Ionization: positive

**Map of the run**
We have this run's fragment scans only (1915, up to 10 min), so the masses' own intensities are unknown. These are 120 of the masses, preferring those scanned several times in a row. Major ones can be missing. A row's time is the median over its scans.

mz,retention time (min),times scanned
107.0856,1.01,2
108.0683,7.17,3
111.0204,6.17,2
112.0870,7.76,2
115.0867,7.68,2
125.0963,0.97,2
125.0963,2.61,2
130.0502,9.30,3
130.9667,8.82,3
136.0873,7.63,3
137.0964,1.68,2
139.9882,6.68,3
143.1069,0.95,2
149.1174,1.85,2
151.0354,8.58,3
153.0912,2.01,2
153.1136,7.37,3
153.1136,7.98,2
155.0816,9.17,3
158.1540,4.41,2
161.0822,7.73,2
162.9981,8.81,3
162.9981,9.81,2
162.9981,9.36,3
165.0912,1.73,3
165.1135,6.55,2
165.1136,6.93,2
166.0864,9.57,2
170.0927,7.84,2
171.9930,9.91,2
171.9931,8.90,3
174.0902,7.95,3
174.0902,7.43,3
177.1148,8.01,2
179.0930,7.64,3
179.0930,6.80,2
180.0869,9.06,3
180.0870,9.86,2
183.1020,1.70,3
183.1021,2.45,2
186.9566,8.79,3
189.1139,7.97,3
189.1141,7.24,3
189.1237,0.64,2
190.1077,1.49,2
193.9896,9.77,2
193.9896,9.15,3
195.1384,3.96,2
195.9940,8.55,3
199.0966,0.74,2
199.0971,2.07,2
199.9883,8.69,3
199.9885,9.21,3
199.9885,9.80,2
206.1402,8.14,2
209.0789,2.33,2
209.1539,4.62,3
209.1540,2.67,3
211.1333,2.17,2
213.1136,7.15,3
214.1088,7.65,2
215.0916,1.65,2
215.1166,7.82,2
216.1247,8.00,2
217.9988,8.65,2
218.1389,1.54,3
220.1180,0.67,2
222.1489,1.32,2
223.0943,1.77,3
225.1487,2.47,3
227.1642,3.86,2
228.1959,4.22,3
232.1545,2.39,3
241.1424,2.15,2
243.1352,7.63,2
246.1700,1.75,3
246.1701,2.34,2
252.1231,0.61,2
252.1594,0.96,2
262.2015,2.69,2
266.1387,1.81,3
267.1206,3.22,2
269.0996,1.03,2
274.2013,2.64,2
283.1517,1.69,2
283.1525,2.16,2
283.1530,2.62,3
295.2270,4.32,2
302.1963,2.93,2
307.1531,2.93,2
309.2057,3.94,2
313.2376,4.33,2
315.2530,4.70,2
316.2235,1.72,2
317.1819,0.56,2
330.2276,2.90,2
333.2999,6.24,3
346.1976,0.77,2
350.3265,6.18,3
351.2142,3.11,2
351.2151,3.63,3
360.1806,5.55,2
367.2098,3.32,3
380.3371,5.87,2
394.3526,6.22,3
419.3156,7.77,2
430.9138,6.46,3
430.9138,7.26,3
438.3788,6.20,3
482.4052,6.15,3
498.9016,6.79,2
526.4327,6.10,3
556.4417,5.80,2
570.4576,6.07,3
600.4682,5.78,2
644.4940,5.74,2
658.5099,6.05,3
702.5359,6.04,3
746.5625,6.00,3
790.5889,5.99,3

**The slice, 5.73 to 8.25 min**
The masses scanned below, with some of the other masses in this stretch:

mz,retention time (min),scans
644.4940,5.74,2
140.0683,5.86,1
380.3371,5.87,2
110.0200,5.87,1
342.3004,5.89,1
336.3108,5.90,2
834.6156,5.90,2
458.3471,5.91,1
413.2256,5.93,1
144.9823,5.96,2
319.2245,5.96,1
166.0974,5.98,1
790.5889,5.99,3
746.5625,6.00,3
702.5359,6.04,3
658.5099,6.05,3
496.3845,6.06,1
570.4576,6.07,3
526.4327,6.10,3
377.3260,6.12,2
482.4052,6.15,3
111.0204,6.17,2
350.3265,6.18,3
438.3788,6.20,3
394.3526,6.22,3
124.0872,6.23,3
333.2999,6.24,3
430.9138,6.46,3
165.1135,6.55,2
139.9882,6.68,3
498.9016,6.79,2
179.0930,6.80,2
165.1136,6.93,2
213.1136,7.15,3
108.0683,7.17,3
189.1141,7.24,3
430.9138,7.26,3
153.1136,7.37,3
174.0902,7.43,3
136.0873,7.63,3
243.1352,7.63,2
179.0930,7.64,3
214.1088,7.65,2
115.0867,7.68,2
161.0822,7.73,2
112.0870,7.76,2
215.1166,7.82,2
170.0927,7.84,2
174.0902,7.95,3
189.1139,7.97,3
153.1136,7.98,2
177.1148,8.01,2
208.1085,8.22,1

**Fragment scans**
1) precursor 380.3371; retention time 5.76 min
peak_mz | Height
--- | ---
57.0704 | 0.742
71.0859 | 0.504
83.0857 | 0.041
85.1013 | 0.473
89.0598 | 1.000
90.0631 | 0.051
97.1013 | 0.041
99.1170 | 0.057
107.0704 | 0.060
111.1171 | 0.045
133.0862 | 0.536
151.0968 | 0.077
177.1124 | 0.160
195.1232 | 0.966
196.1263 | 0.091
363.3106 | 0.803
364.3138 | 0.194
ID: Neutral losses: NH3 to 363.3106. Assigned product ions: 363.3106 C20H43O5+, 195.1232 C8H19O5+, 57.0704 C4H9+. Likely 3,6,9,12-Tetraoxatetracosan-1-ol, CCCCCCCCCCCCOCCOCCOCCOCCO or a close isomer (C20H42O5, [M+NH4]+).

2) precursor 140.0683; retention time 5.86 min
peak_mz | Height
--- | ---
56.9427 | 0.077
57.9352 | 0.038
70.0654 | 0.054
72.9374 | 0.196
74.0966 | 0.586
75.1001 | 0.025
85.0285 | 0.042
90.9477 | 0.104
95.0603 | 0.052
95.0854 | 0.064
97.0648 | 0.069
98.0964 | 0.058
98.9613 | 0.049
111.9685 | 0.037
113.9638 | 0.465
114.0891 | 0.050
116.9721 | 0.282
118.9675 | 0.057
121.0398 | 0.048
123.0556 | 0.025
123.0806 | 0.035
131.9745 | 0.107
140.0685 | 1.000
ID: Fragments with one fitting formula: 95.0603 C5H7N2+, 70.0654 C4H8N+.

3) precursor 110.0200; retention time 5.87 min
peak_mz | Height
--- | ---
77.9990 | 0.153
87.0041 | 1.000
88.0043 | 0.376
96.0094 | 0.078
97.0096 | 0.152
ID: Likely inorganic or metal-containing ion.

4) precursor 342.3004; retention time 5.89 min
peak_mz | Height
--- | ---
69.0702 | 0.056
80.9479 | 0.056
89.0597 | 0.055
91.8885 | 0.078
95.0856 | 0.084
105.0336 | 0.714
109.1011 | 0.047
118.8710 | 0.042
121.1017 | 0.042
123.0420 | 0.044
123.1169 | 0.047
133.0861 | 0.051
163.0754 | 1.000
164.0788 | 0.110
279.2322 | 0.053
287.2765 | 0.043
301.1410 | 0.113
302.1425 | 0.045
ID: Fragment formulas: 279.2322 C18H31O2+, 123.1169 C9H15+, 109.1011 C8H13+, 105.0336 C7H5O+, 95.0856 C7H11+, 69.0702 C5H9+. Best ion formula, uncertain: C20H40NO3+.

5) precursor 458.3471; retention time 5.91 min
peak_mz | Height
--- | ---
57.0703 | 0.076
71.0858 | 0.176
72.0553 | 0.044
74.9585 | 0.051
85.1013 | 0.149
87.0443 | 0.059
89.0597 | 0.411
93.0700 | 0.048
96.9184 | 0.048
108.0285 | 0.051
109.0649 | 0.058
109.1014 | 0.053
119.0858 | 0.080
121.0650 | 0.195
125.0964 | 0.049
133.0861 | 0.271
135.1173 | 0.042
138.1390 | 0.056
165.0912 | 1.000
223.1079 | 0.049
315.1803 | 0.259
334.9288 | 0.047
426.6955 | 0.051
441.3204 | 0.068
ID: Assigned product ions: 315.1803 C16H27O6+, 165.0912 C10H13O2+, 121.0650 C8H9O+, 119.0858 C9H11+, 85.1013 C6H13+, 71.0858 C5H11+. [M+NH4]+ of C25H44O6; a weak lead is CCCCCCCCCc1ccc(OCCOCCOCCOCCOCCO)cc1 or something close to it.
Chance of each structure for C25H44O6 [M+NH4]+:
- CCCCCCCCCc1ccc(OCCOCCOCCOCCOCCO)cc1 (16%)
- CCCCCCC(C)(C)c1ccc(OCCOCCOCCOCCOCCO)cc1 (13%)
- none of these (71%)

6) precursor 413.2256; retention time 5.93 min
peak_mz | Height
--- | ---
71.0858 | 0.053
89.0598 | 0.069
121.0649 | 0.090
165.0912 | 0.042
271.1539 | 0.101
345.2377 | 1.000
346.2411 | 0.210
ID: Fragments with one fitting formula: 121.0649 C8H9O+, 89.0598 C4H9O2+, 71.0858 C5H11+. Tentative formulas, best first: C24H33N2O2S+, score 0.33.

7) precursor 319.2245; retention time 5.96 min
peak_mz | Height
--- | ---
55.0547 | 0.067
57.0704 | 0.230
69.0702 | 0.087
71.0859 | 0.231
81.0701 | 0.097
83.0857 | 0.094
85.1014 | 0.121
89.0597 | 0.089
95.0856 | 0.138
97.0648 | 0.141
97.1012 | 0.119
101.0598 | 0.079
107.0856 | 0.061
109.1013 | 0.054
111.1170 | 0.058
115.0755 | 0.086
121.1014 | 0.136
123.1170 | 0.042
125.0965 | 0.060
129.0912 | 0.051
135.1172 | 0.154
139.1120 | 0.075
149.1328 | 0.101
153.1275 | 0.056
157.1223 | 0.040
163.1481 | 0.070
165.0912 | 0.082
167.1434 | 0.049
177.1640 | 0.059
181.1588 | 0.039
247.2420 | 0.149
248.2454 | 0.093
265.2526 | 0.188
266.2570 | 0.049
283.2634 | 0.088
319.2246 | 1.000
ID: Fragment formulas: 135.1172 C10H15+, 97.0648 C6H9O+, 71.0859 C5H11+, 57.0704 C4H9+. Best ion formula, uncertain: C18H32NaO3+.

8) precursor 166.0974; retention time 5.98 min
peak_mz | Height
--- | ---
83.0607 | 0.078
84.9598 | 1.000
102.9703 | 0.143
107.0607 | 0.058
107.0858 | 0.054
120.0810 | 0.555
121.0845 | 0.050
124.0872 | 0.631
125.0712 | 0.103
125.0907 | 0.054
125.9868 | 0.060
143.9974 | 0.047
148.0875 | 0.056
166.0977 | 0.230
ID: Neutral losses: C2H2O to 124.0872. Peaks explained: 148.0875 C8H10N3+, 125.0712 C6H9N2O+, 124.0872 C6H10N3+, 107.0607 C6H7N2+, 83.0607 C4H7N2+. Likely formula C8H11N3O ([M+H]+, ion C8H12N3O+).

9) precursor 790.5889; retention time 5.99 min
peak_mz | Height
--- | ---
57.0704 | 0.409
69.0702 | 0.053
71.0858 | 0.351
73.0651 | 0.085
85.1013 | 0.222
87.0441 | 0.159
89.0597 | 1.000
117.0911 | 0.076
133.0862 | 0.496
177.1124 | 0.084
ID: Likely formula C39H80O14 ([M+NH4]+, ion C39H84NO14+). Class: Organooxygen compounds.
Chance of each structure for C39H80O14 [M+NH4]+:
- CCCCCCCCCCCCCOCCOCCOCCOCCOCCOCCOCCOCCOCCOCCOCCOCCOCCO (26%)
- CC(C)CCCCCCCCCCOCCOCCOCCOCCOCCOCCOCCOCCOCCOCCOCCOCCOCCO (5%)
- none of these (69%)

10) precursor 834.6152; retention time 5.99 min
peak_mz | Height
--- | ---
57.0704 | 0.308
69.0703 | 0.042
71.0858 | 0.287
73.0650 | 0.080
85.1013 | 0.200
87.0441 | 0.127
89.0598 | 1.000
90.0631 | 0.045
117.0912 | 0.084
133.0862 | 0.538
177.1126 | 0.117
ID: Assigned ions: 133.0862 C6H13O3+, 89.0598 C4H9O2+, 87.0441 C4H7O2+, 85.1013 C6H13+, 71.0858 C5H11+, 57.0704 C4H9+. Likely formula C41H84O15 ([M+NH4]+, ion C41H88NO15+). Class: Organooxygen compounds.
Chance of each structure for C41H84O15 [M+NH4]+:
- CCCCCCCCCCCCCOCCOCCOCCOCCOCCOCCOCCOCCOCCOCCOCCOCCOCCOCCO (28%)
- CC(C)CCCCCCCCCCOCCOCCOCCOCCOCCOCCOCCOCCOCCOCCOCCOCCOCCOCCO (6%)
- none of these (66%)

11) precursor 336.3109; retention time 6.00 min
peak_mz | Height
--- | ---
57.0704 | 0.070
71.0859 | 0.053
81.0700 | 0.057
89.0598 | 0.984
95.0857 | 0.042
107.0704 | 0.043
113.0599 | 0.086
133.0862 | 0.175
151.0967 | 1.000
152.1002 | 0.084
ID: Assigned product ions: 151.0967 C6H15O4+, 113.0599 C6H9O2+, 81.0700 C6H9+, 57.0704 C4H9+. Likely Triethylene Glycol Monododecyl Ether, CCCCCCCCCCCCOCCOCCOCCO or a close isomer (C18H38O4, [M+NH4]+). Class: Organooxygen compounds.
Chance of each structure for C18H38O4 [M+NH4]+:
- Triethylene Glycol Monododecyl Ether, CCCCCCCCCCCCOCCOCCOCCO (50%)
- none of these (50%)

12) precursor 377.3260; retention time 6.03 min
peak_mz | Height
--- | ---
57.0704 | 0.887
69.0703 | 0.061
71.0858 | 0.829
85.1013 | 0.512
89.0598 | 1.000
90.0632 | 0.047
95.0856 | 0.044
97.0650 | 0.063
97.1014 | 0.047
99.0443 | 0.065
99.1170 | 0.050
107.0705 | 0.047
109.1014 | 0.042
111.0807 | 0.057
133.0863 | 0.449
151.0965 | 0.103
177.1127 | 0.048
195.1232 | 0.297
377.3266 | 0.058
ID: Fragment formulas: 195.1232 C8H19O5+, 85.1013 C6H13+, 71.0858 C5H11+, 57.0704 C4H9+. [M+H]+ of C21H44O5; a weak lead is 2-[2-[2-(2-tridecoxyethoxy)ethoxy]ethoxy]ethanol, CCCCCCCCCCCCCOCCOCCOCCOCCO or something close to it. Class: Organooxygen compounds.

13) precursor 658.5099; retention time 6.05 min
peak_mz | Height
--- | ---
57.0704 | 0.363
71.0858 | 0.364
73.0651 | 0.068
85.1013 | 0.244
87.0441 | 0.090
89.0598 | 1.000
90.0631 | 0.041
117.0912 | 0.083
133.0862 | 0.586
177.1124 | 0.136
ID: Assigned ions: 177.1124 C8H17O4+, 133.0862 C6H13O3+, 89.0598 C4H9O2+, 85.1013 C6H13+, 71.0858 C5H11+, 57.0704 C4H9+. [M+NH4]+ of C33H68O11; a weak lead is C13-Alcohol-10-ethoxylate, CCCCCCCCCCCCCOCCOCCOCCOCCOCCOCCOCCOCCOCCOCCO or something close to it. Class: Organooxygen compounds.
Chance of each structure for C33H68O11 [M+NH4]+:
- C13-Alcohol-10-ethoxylate, CCCCCCCCCCCCCOCCOCCOCCOCCOCCOCCOCCOCCOCCOCCO (38%)
- CC(C)CCCCCCCCCCOCCOCCOCCOCCOCCOCCOCCOCCOCCOCCO (4%)
- none of these (58%)

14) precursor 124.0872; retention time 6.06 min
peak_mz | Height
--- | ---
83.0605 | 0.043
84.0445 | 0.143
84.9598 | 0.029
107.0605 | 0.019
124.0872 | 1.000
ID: Neutral losses: NH3 to 107.0605. Assigned product ions: 107.0605 C6H7N2+, 83.0605 C4H7N2+. Best ion formula, uncertain: C6H10N3+.

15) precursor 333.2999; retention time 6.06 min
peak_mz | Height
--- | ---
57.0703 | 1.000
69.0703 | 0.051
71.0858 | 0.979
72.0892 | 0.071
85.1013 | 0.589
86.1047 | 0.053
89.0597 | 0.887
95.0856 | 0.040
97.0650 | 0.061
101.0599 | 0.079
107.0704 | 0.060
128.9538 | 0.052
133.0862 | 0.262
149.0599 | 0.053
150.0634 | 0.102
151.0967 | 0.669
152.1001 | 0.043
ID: [M+H]+ of C19H40O4; a weak lead is 2-[2-(2-tridecoxyethoxy)ethoxy]ethanol, CCCCCCCCCCCCCOCCOCCOCCO or something close to it. Class: Organooxygen compounds.

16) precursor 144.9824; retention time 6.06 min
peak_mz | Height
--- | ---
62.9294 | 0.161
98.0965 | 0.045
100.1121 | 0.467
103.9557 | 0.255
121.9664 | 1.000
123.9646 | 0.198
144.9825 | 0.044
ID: Likely inorganic or metal-containing ion. This scan alone may not settle the call.

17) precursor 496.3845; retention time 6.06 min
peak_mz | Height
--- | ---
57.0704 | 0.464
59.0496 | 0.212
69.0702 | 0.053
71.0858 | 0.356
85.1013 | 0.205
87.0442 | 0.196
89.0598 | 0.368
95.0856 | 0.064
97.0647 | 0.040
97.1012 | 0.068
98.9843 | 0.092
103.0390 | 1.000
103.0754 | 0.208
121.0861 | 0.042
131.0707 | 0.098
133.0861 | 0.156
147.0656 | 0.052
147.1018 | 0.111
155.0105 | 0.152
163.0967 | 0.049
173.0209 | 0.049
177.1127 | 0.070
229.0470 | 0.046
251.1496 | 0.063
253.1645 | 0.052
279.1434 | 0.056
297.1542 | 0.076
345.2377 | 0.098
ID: Fragments: 103.0390 C4H7O3+, 89.0598 C4H9O2+, 71.0858 C5H11+, 57.0704 C4H9+. [M+NH4]+ of C25H50O8; a weak lead is CCCCCCCCCCCCCOCCOCCOCCOCCOCCOCC(=O)O or something close to it. Class: Carboxylic acids and derivatives.

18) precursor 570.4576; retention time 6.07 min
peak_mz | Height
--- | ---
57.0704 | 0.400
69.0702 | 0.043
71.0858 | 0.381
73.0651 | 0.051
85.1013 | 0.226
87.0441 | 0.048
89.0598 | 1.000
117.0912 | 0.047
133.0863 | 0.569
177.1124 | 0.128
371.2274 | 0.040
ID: Assigned product ions: 177.1124 C8H17O4+, 133.0863 C6H13O3+, 89.0598 C4H9O2+, 85.1013 C6H13+, 71.0858 C5H11+, 57.0704 C4H9+. [M+NH4]+ of C29H60O9; a weak lead is CCCCCCCCCCCCCOCCOCCOCCOCCOCCOCCOCCOCCO or something close to it. Class: Organooxygen compounds.
Chance of each structure for C29H60O9 [M+NH4]+:
- CCCCCCCCCCCCCOCCOCCOCCOCCOCCOCCOCCOCCO (41%)
- CC(C)CCCCCCCCCCOCCOCCOCCOCCOCCOCCOCCOCCO (10%)
- none of these (49%)

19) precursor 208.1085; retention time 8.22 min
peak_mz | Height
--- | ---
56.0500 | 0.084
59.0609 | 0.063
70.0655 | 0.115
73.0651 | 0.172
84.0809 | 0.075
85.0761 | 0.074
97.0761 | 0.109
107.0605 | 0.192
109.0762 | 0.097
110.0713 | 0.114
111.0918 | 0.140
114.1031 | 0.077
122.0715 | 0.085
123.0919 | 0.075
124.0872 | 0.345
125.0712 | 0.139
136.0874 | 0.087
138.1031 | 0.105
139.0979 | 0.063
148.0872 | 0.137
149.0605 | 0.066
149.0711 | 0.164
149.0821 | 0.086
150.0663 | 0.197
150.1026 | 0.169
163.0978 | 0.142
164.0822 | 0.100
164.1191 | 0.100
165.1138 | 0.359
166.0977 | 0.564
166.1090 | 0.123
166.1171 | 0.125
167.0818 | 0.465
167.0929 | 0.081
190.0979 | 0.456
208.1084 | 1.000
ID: Assigned product ions: 190.0979 C10H12N3O+, 167.0818 C8H11N2O2+, 166.0977 C8H12N3O+, 124.0872 C6H10N3+. Ion formula C10H14N3O2+; adduct and structure open.

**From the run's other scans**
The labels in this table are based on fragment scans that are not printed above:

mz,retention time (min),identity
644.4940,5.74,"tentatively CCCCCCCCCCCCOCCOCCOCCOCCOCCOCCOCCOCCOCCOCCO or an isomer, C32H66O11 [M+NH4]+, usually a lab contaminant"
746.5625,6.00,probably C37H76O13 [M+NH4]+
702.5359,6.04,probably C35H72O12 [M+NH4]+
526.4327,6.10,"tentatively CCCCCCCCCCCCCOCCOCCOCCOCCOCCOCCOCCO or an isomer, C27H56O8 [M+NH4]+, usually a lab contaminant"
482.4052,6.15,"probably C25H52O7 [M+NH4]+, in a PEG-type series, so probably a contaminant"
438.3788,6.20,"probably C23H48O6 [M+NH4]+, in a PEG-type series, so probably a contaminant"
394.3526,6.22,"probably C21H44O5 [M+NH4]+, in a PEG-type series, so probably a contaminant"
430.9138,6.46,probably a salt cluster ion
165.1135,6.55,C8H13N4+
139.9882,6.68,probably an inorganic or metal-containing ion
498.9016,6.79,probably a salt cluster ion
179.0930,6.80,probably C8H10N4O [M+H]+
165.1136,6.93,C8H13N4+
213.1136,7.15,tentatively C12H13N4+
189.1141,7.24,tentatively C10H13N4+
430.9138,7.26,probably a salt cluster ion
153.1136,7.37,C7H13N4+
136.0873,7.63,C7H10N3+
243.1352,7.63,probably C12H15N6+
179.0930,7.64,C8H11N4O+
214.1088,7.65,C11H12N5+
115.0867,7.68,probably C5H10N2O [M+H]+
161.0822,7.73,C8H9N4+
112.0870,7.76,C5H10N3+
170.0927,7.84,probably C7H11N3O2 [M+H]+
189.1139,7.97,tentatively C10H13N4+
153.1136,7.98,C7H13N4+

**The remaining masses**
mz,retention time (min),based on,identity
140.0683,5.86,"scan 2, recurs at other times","unlabelled (perhaps background, or a peak's tail)"
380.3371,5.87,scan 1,"likely 3,6,9,12-Tetraoxatetracosan-1-ol or an isomer, C20H42O5 [M+NH4]+, usually a lab contaminant"
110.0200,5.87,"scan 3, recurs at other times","probably an inorganic or metal-containing ion (perhaps background, or a peak's tail)"
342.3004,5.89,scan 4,tentatively C20H40NO3+
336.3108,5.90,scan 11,"likely Triethylene Glycol Monododecyl Ether or an isomer, C18H38O4 [M+NH4]+, usually a lab contaminant"
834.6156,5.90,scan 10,probably C41H84O15 [M+NH4]+
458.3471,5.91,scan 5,"tentatively CCCCCCCCCc1ccc(OCCOCCOCCOCCOCCO)cc1 or an isomer, C25H44O6 [M+NH4]+, usually a lab contaminant"
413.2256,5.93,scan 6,unlabelled
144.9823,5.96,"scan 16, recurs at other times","probably an inorganic or metal-containing ion (perhaps background, or a peak's tail)"
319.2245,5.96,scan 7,tentatively C18H32NaO3+
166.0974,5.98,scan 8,probably C8H11N3O [M+H]+
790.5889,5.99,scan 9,probably C39H80O14 [M+NH4]+
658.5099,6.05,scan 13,"tentatively C13-Alcohol-10-ethoxylate or an isomer, C33H68O11 [M+NH4]+, usually a lab contaminant"
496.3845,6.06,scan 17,"tentatively CCCCCCCCCCCCCOCCOCCOCCOCCOCCOCC(=O)O or an isomer, C25H50O8 [M+NH4]+, usually a lab contaminant"
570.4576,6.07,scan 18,"tentatively CCCCCCCCCCCCCOCCOCCOCCOCCOCCOCCOCCOCCO or an isomer, C29H60O9 [M+NH4]+, usually a lab contaminant"
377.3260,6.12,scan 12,"tentatively 2-[2-[2-(2-tridecoxyethoxy)ethoxy]ethoxy]ethanol or an isomer, C21H44O5 [M+H]+, usually a lab contaminant"
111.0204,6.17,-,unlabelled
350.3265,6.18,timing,"probably [M+NH4]+ of the molecule that gives 333.2999 (tentatively 2-[2-(2-tridecoxyethoxy)ethoxy]ethanol or an isomer), usually a lab contaminant"
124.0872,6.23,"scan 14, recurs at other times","tentatively C6H10N3+ (perhaps background, or a peak's tail)"
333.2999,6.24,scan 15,"tentatively 2-[2-(2-tridecoxyethoxy)ethoxy]ethanol or an isomer, C19H40O4 [M+H]+, usually a lab contaminant"
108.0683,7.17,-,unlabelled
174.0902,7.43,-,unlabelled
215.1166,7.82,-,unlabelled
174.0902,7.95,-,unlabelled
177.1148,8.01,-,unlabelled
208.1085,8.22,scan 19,C10H14N3O2+

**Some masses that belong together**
- At 6.24 min, 2 masses probably come from one molecule, tentatively 2-[2-(2-tridecoxyethoxy)ethoxy]ethanol or an isomer (C19H40O4), usually a lab contaminant: 333.2999 [M+H]+ and 350.3265 [M+NH4]+.